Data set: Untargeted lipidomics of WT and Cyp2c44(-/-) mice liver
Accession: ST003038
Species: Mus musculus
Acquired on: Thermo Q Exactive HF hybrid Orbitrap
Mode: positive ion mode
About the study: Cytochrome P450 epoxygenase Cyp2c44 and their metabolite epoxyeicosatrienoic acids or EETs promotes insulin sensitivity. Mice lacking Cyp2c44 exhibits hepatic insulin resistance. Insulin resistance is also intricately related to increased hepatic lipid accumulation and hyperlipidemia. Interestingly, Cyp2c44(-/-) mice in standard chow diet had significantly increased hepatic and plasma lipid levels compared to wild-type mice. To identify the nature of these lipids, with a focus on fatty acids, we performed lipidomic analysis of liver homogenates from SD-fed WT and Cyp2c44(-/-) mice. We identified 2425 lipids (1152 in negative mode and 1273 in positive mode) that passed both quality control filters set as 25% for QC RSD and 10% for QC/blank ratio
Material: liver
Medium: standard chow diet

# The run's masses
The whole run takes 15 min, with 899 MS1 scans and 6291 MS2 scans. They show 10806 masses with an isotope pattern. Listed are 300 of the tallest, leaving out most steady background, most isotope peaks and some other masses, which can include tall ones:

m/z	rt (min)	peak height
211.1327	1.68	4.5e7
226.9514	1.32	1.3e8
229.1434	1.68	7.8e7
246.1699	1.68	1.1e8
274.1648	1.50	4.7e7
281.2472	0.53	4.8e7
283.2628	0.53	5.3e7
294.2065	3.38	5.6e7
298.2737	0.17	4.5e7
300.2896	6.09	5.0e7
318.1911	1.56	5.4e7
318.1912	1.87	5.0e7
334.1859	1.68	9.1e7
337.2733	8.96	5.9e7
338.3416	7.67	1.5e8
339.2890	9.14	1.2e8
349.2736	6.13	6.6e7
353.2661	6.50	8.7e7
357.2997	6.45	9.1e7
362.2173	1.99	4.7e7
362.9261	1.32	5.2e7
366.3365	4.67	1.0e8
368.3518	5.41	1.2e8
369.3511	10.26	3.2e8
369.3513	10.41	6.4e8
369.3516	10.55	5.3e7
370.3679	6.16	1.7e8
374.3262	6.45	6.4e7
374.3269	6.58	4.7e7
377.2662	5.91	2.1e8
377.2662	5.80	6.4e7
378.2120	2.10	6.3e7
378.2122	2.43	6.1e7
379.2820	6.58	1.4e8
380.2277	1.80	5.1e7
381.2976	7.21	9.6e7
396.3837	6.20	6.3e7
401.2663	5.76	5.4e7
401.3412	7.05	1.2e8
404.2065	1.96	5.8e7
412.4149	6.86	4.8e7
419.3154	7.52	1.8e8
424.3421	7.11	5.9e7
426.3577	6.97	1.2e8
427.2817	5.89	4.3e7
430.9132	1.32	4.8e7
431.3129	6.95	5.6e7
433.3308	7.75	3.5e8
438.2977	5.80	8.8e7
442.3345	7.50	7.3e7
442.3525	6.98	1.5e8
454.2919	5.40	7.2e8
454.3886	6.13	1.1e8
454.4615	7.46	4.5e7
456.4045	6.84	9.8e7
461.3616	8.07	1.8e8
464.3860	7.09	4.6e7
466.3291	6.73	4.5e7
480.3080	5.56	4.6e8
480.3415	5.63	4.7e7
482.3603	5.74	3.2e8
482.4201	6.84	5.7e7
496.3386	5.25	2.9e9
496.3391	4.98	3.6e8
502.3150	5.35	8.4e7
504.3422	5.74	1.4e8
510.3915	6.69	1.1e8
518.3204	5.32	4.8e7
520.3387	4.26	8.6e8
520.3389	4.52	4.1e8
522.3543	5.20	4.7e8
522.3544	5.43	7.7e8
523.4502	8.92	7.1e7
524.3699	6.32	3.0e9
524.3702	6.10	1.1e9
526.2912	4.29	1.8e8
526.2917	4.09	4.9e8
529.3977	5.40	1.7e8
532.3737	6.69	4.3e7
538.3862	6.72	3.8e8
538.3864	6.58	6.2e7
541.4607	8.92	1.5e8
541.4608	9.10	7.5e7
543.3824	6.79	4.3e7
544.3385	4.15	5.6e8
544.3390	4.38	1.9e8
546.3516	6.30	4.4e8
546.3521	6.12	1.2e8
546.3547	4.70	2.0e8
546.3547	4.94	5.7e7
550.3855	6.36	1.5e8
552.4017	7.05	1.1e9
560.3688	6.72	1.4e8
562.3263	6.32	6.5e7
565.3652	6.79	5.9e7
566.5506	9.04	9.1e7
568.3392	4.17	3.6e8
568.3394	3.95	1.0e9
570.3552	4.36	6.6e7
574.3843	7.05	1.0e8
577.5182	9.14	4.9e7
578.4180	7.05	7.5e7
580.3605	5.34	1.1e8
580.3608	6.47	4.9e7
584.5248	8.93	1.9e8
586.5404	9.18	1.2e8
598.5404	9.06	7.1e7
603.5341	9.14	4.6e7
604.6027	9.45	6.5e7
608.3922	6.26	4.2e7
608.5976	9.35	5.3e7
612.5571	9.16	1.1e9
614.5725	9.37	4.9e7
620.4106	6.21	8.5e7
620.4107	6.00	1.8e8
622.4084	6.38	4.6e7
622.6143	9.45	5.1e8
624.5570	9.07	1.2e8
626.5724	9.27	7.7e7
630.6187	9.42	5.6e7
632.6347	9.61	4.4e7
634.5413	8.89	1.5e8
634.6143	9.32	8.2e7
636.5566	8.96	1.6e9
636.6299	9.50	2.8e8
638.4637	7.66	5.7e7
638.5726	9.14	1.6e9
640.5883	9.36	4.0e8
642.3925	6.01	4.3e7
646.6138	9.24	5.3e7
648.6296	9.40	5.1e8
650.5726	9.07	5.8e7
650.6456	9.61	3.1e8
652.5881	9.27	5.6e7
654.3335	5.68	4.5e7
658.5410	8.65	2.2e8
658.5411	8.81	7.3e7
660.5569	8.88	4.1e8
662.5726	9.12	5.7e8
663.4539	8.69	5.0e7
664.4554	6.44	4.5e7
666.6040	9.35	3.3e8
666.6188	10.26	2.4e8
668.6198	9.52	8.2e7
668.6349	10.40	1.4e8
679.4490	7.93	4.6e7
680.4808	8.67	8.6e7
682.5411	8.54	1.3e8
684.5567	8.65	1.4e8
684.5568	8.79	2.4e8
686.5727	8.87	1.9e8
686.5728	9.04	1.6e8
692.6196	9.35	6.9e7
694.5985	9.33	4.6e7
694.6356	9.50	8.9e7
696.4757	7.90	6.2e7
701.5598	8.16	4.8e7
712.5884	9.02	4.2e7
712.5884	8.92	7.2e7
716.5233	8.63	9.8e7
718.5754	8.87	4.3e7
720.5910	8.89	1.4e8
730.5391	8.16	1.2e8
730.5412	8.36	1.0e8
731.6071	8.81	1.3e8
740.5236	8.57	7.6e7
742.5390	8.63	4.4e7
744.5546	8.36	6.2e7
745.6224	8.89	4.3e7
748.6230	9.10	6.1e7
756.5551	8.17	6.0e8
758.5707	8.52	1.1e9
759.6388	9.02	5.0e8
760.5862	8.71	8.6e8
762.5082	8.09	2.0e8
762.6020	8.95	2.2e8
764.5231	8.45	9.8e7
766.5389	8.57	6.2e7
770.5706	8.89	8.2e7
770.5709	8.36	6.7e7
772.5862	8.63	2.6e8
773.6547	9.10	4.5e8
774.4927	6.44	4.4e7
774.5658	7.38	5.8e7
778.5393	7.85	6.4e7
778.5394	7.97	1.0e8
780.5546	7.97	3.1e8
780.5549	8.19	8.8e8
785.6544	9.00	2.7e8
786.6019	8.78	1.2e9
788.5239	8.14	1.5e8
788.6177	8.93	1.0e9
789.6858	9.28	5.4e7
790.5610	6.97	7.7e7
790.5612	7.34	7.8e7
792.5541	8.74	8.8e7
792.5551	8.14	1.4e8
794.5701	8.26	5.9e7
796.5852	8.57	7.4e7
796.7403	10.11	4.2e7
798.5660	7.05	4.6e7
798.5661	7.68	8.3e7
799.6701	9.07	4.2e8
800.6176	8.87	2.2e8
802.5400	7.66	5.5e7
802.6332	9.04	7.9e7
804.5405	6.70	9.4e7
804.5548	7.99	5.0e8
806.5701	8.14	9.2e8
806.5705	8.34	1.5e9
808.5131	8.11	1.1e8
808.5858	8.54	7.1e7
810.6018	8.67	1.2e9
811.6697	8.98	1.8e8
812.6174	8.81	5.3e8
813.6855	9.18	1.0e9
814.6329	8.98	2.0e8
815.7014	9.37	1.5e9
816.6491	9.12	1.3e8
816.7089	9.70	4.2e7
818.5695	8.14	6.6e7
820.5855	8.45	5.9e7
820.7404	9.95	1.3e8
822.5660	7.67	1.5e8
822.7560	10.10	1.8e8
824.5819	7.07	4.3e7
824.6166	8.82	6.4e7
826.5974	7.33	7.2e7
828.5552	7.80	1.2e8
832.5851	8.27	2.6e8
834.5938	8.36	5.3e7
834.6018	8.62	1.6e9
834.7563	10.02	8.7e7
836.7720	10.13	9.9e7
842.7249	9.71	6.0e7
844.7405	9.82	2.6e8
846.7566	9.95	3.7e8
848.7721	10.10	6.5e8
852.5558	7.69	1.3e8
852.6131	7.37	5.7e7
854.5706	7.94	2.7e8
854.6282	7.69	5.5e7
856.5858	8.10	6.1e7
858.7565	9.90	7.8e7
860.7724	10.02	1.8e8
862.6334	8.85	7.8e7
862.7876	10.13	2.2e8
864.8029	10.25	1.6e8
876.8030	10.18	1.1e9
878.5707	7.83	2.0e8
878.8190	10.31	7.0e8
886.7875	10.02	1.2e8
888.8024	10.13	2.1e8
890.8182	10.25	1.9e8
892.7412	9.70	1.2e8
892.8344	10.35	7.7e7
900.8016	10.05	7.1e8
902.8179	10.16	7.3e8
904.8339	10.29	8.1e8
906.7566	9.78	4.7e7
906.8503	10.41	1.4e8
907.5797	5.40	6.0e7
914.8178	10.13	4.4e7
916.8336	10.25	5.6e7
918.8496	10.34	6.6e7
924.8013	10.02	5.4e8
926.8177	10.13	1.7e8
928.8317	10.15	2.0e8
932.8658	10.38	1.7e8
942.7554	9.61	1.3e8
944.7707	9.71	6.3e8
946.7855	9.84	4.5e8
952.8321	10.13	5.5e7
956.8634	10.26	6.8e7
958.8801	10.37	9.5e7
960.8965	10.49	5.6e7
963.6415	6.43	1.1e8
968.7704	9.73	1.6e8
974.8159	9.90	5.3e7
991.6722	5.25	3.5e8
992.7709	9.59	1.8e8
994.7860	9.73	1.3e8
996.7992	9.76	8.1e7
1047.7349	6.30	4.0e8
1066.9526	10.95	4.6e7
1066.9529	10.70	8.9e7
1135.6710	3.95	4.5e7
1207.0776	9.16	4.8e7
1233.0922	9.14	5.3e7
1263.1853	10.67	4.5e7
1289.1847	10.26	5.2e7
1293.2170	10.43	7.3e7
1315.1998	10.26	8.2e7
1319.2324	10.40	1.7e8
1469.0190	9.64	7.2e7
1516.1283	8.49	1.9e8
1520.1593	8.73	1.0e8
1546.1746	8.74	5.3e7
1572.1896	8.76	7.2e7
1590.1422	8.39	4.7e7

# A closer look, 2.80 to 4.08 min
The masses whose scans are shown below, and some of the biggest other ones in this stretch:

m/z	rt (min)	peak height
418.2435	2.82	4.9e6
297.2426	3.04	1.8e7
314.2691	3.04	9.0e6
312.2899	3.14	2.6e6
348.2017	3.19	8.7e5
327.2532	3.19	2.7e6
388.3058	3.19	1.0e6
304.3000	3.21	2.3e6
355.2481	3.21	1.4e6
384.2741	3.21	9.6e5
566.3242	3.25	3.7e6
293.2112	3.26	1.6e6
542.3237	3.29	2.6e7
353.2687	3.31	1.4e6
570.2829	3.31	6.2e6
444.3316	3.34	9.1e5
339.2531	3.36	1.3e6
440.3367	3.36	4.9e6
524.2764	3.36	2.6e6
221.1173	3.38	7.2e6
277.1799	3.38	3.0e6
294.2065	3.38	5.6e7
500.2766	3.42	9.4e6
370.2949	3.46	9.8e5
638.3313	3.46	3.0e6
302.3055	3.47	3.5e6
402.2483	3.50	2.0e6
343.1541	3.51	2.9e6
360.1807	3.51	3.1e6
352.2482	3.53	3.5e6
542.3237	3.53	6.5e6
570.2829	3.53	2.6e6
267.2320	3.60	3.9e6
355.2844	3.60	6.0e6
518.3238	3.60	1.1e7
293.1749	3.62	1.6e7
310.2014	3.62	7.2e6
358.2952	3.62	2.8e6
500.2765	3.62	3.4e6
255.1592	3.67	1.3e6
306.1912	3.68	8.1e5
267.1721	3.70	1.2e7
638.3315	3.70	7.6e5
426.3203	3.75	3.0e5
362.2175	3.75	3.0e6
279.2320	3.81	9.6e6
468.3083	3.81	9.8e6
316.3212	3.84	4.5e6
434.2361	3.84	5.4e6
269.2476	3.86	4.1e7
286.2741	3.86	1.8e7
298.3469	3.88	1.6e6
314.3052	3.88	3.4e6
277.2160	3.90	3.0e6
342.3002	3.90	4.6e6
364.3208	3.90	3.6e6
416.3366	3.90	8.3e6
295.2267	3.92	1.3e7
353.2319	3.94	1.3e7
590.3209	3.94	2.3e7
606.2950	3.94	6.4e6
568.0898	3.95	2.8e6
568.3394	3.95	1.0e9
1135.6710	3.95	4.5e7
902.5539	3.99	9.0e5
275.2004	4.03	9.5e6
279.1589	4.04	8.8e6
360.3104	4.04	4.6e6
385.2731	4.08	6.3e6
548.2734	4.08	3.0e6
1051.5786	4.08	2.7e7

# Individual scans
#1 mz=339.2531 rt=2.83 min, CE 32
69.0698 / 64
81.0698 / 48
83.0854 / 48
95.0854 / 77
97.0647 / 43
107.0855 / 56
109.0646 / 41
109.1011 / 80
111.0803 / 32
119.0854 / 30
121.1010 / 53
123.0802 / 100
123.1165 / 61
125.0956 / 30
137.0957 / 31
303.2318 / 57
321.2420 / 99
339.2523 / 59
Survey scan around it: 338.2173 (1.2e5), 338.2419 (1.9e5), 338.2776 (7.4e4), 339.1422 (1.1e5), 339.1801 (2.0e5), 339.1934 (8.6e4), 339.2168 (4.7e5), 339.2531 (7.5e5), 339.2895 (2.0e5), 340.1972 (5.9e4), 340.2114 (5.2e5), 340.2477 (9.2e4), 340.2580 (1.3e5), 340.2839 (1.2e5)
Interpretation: Likely formula C20H34O4 ([M+H]+, ion C20H35O4+). Estimated probability 0.81.

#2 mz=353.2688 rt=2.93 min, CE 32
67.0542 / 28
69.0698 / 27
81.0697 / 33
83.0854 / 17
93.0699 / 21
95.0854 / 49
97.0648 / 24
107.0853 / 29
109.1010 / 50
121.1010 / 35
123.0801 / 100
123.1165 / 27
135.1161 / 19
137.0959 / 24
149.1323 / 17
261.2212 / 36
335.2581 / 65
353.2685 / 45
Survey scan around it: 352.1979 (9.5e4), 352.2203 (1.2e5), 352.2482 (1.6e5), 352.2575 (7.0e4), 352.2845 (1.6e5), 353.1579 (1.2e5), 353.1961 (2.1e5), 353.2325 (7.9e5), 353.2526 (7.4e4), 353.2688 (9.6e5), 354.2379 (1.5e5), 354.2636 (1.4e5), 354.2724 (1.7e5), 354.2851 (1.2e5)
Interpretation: Likely formula C21H36O4 ([M+H]+, ion C21H37O4+). Estimated probability 0.73.

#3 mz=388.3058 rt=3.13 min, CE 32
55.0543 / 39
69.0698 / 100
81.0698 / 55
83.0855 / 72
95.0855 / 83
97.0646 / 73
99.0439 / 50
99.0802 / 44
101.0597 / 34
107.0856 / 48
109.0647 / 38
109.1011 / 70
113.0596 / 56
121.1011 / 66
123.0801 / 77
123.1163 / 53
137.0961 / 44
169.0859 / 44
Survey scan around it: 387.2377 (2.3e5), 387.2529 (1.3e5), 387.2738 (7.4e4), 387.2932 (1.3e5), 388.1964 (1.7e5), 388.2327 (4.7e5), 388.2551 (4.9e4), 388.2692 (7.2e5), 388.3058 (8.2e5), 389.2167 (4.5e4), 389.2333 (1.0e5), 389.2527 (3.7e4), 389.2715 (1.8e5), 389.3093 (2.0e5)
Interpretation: Likely formula C21H38O5 ([M+NH4]+, ion C21H42NO5+). Estimated probability 0.97.

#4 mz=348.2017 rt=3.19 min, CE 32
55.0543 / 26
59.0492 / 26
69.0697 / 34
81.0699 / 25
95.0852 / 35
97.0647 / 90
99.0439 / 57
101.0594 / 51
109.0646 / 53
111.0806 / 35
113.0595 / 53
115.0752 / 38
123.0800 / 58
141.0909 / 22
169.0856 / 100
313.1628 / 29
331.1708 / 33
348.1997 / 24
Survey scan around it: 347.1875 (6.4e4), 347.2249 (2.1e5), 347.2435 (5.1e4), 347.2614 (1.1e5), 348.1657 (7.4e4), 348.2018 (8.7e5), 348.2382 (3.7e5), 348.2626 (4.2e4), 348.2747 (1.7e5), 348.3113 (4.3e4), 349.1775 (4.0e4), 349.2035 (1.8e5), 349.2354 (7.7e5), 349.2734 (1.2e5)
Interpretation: Likely formula C16H26O7 ([M+NH4]+, ion C16H30NO7+). Estimated probability 0.90.

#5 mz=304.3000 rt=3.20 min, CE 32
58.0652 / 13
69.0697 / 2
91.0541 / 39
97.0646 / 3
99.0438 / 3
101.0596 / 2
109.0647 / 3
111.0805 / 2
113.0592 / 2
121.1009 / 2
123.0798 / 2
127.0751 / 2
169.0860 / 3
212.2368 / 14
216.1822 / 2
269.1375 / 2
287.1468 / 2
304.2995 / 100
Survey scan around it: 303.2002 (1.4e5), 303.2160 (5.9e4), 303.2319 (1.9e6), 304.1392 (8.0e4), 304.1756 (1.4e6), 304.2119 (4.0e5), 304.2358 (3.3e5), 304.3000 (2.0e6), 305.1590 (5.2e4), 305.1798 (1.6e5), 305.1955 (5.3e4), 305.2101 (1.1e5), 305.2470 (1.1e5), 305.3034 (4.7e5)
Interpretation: Ion formula C21H38N+; adduct and structure open. Estimated probability 1.00. Likely class: Benzene and substituted derivatives.

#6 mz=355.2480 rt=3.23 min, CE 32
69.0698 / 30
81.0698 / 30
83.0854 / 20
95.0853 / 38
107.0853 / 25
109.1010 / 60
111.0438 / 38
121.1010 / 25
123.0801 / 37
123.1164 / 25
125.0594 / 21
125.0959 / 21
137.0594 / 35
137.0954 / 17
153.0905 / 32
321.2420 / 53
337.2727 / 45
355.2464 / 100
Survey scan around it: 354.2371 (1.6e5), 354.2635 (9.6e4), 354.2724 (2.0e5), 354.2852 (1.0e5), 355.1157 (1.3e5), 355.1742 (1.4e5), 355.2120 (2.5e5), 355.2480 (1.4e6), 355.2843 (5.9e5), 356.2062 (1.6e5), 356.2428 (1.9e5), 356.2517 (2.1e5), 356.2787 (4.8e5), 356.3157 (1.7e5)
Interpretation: Likely formula C20H34O5 ([M+H]+, ion C20H35O5+). Estimated probability 0.82.

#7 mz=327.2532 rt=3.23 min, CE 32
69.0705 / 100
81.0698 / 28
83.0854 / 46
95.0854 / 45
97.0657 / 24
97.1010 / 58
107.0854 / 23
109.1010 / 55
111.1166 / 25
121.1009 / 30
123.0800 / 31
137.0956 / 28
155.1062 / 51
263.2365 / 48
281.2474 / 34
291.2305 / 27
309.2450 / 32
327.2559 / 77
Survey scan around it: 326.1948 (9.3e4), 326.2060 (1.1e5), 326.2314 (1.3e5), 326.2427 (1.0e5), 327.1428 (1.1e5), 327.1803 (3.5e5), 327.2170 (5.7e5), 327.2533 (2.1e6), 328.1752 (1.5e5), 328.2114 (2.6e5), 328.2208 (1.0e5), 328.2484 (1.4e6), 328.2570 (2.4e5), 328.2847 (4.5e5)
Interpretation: Tentative: Nephromopsic acid (C19H34O4, [M+H]+), CCCCCCCCCCCCCC1OC(=O)C(C)C1C(=O)O, or a close isomer. Could also be Neodihydroprotolichesterinic acid. Class: Organoheterocyclic compounds > Lactones.

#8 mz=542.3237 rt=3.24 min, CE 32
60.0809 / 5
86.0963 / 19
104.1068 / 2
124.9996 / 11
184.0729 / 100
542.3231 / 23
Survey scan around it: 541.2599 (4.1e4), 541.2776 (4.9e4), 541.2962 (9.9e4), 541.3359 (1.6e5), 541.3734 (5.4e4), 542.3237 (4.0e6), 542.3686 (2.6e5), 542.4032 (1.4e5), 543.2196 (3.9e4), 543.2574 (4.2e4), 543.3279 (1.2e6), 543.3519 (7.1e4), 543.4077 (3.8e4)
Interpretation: Level 3: LPC 20:5 | C28H48NO7P | [M+H]+. The chain is known only by its carbons and double bonds.

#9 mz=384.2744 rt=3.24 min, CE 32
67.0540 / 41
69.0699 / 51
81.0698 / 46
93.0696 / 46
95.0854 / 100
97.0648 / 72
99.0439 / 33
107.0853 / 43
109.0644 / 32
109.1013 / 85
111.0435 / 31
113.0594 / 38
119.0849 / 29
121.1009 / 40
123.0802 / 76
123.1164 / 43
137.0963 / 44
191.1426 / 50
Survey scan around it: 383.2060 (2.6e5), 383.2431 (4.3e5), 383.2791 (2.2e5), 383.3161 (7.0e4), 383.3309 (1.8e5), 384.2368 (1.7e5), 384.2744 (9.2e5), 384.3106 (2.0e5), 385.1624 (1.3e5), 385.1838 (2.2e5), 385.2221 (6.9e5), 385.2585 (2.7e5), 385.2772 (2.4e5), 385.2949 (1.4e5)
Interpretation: Likely formula C21H34O5 ([M+NH4]+, ion C21H38NO5+). Estimated probability 0.85.

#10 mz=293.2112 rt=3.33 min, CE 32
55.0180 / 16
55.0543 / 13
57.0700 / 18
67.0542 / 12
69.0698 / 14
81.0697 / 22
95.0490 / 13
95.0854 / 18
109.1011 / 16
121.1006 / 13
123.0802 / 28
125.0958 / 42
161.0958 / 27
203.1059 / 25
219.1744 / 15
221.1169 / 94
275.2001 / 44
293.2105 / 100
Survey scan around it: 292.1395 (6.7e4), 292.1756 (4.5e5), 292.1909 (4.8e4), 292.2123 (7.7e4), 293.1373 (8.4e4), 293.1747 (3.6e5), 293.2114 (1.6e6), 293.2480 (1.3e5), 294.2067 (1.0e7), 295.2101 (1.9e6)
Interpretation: Ion formula C18H29O3+; adduct and structure open. Estimated probability 1.00.

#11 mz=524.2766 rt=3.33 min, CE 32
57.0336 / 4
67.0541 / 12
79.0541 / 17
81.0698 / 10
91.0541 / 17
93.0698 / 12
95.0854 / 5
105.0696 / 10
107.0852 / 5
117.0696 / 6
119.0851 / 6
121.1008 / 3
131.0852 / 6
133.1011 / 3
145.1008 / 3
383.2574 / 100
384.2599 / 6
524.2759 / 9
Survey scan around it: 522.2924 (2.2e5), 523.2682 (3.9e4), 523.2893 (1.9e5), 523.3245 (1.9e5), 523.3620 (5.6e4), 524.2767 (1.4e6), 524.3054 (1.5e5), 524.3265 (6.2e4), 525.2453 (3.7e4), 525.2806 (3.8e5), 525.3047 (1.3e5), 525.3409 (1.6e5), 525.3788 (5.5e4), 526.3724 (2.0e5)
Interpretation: Ion C27H43NO7P+; neutral C27H42NO7P, RDBE 8; structure open.

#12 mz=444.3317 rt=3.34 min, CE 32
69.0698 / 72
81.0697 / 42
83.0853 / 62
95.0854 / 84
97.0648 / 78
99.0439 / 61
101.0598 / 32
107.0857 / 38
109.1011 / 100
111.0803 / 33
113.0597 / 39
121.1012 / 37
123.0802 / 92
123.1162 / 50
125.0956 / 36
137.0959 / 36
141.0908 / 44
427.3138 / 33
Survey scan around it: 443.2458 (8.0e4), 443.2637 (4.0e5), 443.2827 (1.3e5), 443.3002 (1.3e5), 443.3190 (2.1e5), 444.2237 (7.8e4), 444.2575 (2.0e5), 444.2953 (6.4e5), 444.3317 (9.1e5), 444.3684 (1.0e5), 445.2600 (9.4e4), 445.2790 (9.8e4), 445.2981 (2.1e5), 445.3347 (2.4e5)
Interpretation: Likely formula C24H42O6 ([M+NH4]+, ion C24H46NO6+). Estimated probability 0.93.

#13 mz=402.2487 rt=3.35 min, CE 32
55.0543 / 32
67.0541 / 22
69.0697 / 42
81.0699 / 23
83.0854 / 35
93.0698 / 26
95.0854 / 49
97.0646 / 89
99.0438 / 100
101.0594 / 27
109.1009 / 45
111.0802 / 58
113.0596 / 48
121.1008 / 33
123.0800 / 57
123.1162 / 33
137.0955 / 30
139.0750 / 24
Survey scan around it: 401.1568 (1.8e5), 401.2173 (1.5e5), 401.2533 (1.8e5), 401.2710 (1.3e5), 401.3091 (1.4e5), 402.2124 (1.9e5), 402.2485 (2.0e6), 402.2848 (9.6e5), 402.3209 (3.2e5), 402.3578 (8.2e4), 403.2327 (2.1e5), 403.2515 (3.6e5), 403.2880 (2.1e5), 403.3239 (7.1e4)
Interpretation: Best ion formula, uncertain: C20H36NO7+. Estimated probability 0.76.

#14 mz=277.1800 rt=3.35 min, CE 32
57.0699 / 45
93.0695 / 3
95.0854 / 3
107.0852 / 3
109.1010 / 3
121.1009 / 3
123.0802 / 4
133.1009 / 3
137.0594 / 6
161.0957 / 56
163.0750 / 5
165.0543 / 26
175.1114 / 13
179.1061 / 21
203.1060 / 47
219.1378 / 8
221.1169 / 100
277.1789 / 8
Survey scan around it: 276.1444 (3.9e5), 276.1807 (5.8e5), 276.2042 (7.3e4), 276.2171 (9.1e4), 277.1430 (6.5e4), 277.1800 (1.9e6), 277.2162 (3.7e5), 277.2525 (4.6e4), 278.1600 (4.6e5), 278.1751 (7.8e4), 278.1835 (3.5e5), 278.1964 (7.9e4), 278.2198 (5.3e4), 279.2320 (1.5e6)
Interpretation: Ion formula C17H25O3+; adduct and structure open. Estimated probability 1.00.

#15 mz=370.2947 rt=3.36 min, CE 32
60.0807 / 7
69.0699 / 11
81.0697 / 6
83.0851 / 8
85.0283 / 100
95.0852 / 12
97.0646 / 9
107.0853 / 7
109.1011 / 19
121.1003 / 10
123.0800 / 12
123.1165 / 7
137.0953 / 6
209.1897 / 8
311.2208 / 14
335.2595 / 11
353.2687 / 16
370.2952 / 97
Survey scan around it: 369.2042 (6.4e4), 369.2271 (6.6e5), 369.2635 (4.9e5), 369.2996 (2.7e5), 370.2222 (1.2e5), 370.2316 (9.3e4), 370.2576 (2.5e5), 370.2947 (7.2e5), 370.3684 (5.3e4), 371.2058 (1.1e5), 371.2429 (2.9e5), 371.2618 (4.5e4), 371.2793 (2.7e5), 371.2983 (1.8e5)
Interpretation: acylcarnitine; CAR 14:1; C21H39NO4; [M+H]+.

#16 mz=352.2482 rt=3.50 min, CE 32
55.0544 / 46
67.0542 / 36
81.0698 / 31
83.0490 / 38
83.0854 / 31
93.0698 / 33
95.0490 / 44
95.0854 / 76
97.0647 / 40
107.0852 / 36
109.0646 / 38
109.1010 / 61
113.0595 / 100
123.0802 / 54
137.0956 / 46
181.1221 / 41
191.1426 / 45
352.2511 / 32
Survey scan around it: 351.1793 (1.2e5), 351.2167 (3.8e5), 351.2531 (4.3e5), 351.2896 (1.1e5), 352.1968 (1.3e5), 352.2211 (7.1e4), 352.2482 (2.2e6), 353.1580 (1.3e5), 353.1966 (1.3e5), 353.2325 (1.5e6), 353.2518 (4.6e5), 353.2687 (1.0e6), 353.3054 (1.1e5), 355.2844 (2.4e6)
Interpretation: Best ion formula, uncertain: C18H35NNaO4+. This ion alone may not settle the call. Estimated probability 0.79.

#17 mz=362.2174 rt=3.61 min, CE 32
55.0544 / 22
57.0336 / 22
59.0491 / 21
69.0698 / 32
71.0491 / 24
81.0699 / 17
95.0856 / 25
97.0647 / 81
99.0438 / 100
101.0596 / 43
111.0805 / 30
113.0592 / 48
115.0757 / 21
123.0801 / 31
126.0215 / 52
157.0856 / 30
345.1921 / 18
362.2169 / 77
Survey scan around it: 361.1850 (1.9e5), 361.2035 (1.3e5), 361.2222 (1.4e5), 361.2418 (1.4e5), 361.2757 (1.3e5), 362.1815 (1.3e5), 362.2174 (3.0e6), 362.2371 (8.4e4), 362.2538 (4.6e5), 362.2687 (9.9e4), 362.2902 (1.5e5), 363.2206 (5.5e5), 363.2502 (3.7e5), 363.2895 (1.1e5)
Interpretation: Best ion formula, uncertain: C17H32NO7+. Estimated probability 0.55.
Chance of each structure for C17H28O7 [M+NH4]+:
Monic acid A, CC(=CC(=O)O)CC1OCC(CC2OC2C(C)C(C)O)C(O)C1O: 21%
something else: 79%

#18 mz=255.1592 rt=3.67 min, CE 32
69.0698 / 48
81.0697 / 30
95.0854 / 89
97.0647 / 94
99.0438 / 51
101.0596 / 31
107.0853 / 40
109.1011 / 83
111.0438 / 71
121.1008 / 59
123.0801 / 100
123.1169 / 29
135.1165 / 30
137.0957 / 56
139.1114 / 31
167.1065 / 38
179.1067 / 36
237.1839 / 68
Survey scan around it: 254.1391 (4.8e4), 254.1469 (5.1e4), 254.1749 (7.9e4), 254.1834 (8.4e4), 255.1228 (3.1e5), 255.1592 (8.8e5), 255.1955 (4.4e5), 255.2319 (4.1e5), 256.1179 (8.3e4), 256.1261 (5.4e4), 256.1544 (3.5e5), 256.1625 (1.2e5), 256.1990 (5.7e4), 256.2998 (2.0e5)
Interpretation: Likely formula C14H22O4 ([M+H]+, ion C14H23O4+). Estimated probability 0.76. The spectrum may be mixed.

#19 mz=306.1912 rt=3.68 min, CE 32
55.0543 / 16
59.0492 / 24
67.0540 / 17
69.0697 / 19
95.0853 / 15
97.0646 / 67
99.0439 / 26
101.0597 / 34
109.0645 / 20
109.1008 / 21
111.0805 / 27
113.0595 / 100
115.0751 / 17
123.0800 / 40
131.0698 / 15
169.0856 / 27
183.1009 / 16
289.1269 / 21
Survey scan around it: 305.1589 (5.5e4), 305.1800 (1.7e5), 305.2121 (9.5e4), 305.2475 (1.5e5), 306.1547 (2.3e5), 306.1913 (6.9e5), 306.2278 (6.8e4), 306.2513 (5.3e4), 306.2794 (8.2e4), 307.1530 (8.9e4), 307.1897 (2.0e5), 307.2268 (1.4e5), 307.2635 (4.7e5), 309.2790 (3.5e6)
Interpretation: Likely formula C14H24O6 ([M+NH4]+, ion C14H28NO6+). Estimated probability 0.78.

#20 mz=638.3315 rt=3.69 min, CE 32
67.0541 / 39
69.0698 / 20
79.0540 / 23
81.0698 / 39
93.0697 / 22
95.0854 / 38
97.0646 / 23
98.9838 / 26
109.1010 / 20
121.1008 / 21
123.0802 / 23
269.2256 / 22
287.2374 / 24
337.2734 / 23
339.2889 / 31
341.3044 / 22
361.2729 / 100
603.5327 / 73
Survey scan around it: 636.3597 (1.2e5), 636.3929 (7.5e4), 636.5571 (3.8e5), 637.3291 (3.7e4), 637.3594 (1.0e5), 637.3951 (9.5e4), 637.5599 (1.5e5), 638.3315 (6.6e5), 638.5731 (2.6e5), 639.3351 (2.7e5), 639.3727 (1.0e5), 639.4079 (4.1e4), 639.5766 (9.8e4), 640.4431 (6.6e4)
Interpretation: Likely the lipid LPI 20:4 (C29H49O12P, [M+NH4]+). Estimated probability 0.86.

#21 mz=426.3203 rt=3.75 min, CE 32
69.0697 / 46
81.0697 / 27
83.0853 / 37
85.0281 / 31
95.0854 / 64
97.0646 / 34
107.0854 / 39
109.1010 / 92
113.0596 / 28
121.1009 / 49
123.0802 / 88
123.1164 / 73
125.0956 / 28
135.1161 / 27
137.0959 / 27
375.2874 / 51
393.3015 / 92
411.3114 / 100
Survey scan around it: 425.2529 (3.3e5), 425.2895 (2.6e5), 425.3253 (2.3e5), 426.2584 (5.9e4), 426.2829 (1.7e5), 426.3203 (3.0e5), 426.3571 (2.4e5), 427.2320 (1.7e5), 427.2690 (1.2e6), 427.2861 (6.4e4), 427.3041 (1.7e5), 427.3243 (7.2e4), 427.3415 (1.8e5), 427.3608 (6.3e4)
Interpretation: Best ion formula, uncertain: C24H44NO5+. Estimated probability 0.81. The spectrum may be mixed.

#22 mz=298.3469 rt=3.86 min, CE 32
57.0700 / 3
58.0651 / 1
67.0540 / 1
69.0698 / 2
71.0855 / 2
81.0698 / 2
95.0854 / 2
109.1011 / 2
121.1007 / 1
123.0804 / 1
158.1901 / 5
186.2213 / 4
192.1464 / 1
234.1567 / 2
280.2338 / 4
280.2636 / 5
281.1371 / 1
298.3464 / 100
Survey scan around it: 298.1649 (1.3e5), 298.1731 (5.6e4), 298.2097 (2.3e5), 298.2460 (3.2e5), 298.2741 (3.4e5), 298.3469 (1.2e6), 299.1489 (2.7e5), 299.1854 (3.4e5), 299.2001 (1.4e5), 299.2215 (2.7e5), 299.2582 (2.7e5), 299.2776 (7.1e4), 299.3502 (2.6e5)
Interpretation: Best ion formula, uncertain: C20H44N+. The spectrum may be mixed.

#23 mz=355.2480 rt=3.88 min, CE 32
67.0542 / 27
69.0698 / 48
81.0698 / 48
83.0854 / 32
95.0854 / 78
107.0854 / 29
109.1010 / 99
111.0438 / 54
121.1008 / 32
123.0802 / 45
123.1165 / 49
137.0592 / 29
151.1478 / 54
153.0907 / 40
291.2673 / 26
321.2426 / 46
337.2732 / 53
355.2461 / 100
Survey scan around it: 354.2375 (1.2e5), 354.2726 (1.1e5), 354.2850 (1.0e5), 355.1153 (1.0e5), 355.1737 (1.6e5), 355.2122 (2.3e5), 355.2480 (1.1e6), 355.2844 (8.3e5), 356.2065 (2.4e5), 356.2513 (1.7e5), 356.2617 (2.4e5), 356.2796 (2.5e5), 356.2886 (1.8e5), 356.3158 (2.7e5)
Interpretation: Likely formula C20H34O5 ([M+H]+, ion C20H35O5+). Estimated probability 0.82. The spectrum may be mixed.

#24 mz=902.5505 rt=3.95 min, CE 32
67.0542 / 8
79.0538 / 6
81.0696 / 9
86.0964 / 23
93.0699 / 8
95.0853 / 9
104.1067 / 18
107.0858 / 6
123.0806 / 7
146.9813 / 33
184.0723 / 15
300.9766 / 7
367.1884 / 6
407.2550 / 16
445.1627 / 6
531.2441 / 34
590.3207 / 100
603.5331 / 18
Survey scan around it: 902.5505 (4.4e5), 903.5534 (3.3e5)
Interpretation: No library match. Formula: undetermined. Low-mass fragments fit 104.1067 C5H14NO+, 95.0853 C7H11+, 86.0964 C5H12N+, 81.0696 C6H9+, 67.0542 C5H7+. Often a marker: 104.1067 (choline); isomers are possible.

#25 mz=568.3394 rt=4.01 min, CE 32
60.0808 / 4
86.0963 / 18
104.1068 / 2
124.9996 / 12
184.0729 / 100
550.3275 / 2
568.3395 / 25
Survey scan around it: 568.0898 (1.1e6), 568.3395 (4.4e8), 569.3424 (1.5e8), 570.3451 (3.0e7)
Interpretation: LPC 22:6, C30H50NO7P, [M+H]+; lysophosphatidylcholine by its class-specific fragments.

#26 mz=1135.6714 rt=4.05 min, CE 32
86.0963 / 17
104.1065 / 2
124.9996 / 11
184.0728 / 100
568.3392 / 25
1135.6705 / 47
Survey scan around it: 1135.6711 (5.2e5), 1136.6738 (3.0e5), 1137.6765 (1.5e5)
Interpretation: Comes out with scan 25, and together they fit one molecule, C30H50NO7P, as [M+H]+ there and [2M+H]+ here. That would make the ion C60H101N2O14P2+.

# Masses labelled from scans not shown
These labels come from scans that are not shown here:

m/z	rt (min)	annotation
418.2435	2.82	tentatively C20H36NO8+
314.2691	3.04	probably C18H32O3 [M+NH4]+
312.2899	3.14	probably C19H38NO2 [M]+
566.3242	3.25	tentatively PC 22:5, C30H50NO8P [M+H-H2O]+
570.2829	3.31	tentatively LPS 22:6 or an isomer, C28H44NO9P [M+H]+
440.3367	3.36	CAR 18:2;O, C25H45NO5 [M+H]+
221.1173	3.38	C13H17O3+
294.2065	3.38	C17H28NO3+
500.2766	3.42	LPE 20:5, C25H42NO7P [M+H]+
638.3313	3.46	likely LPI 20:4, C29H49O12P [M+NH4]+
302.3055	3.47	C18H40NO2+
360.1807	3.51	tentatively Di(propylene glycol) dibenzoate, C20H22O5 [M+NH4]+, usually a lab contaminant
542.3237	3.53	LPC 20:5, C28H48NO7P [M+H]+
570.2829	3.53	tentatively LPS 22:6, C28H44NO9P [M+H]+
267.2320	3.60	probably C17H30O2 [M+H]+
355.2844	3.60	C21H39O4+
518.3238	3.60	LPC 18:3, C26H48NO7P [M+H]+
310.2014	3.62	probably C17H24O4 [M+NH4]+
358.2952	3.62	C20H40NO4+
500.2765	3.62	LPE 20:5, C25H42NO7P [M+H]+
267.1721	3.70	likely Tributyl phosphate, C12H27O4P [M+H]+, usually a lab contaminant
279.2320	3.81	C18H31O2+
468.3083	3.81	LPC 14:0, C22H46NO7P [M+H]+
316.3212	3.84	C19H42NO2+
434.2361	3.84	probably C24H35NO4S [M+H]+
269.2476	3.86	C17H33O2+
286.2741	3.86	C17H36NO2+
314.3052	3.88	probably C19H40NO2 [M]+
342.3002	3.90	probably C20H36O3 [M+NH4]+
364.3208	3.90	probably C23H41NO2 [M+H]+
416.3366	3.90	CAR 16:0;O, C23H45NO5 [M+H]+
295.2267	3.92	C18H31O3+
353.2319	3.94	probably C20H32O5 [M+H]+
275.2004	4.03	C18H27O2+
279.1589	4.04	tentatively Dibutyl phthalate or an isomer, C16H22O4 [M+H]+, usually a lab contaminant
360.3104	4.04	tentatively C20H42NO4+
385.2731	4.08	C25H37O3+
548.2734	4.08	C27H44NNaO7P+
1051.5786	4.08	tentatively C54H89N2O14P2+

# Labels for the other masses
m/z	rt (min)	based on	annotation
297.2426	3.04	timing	probably [M+H]+ of the molecule that gives 314.2691 (C18H32O3)
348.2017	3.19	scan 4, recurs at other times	probably C16H26O7 [M+NH4]+ (perhaps background, or a peak's tail)
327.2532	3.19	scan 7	tentatively Nephromopsic acid or an isomer, C19H34O4 [M+H]+
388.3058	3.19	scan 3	probably C21H38O5 [M+NH4]+
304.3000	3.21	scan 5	C21H38N+
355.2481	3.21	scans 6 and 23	probably C20H34O5 [M+H]+
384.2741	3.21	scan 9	probably C21H34O5 [M+NH4]+
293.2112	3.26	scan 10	C18H29O3+
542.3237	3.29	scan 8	LPC 20:5, C28H48NO7P [M+H]+
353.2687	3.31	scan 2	probably C21H36O4 [M+H]+
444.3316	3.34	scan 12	probably C24H42O6 [M+NH4]+
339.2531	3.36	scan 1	probably C20H34O4 [M+H]+
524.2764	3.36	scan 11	C27H43NO7P+
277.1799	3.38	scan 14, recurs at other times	C17H25O3+ (perhaps background, or a peak's tail)
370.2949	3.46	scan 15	CAR 14:1, C21H39NO4 [M+H]+
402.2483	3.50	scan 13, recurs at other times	tentatively C20H36NO7+ (perhaps background, or a peak's tail)
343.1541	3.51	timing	probably [M+H]+ of the molecule that gives 360.1807 (tentatively Di(propylene glycol) dibenzoate), usually a lab contaminant
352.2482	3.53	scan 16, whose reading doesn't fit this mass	unknown
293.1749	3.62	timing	probably [M+H]+ of the molecule that gives 310.2014 (C17H24O4)
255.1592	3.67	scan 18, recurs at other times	probably C14H22O4 [M+H]+ (the spectrum may be mixed) (perhaps background, or a peak's tail)
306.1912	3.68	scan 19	probably C14H24O6 [M+NH4]+
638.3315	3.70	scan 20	likely LPI 20:4, C29H49O12P [M+NH4]+
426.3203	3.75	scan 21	tentatively C24H44NO5+ (the spectrum may be mixed)
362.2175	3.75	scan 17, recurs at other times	tentatively C17H32NO7+ (perhaps background, or a peak's tail)
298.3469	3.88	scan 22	tentatively C20H44N+ (the spectrum may be mixed)
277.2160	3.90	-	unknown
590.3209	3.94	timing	probably [M+Na]+ of the molecule that gives 568.3394 (LPC 22:6)
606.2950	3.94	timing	probably [M+K]+ of the molecule that gives 568.3394 (LPC 22:6)
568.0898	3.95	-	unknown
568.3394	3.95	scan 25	LPC 22:6, C30H50NO7P [M+H]+
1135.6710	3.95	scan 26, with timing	probably [2M+H]+ of the molecule that gives 568.3394 (LPC 22:6)
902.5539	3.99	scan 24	unknown

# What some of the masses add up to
- At 3.04 min, 2 masses probably come from one molecule, C18H32O3: 314.2691 [M+NH4]+ and 297.2426 [M+H]+.
- At 3.51 min, 2 masses probably come from one molecule, tentatively Di(propylene glycol) dibenzoate (C20H22O5), usually a lab contaminant: 360.1807 [M+NH4]+ and 343.1541 [M+H]+.
- At 3.62 min, 2 masses probably come from one molecule, C17H24O4: 310.2014 [M+NH4]+ and 293.1749 [M+H]+.
- At 3.95 min, 4 masses probably come from one molecule, LPC 22:6 (C30H50NO7P): 568.3394 [M+H]+, 590.3209 [M+Na]+, 606.2950 [M+K]+ and 1135.6710 [2M+H]+.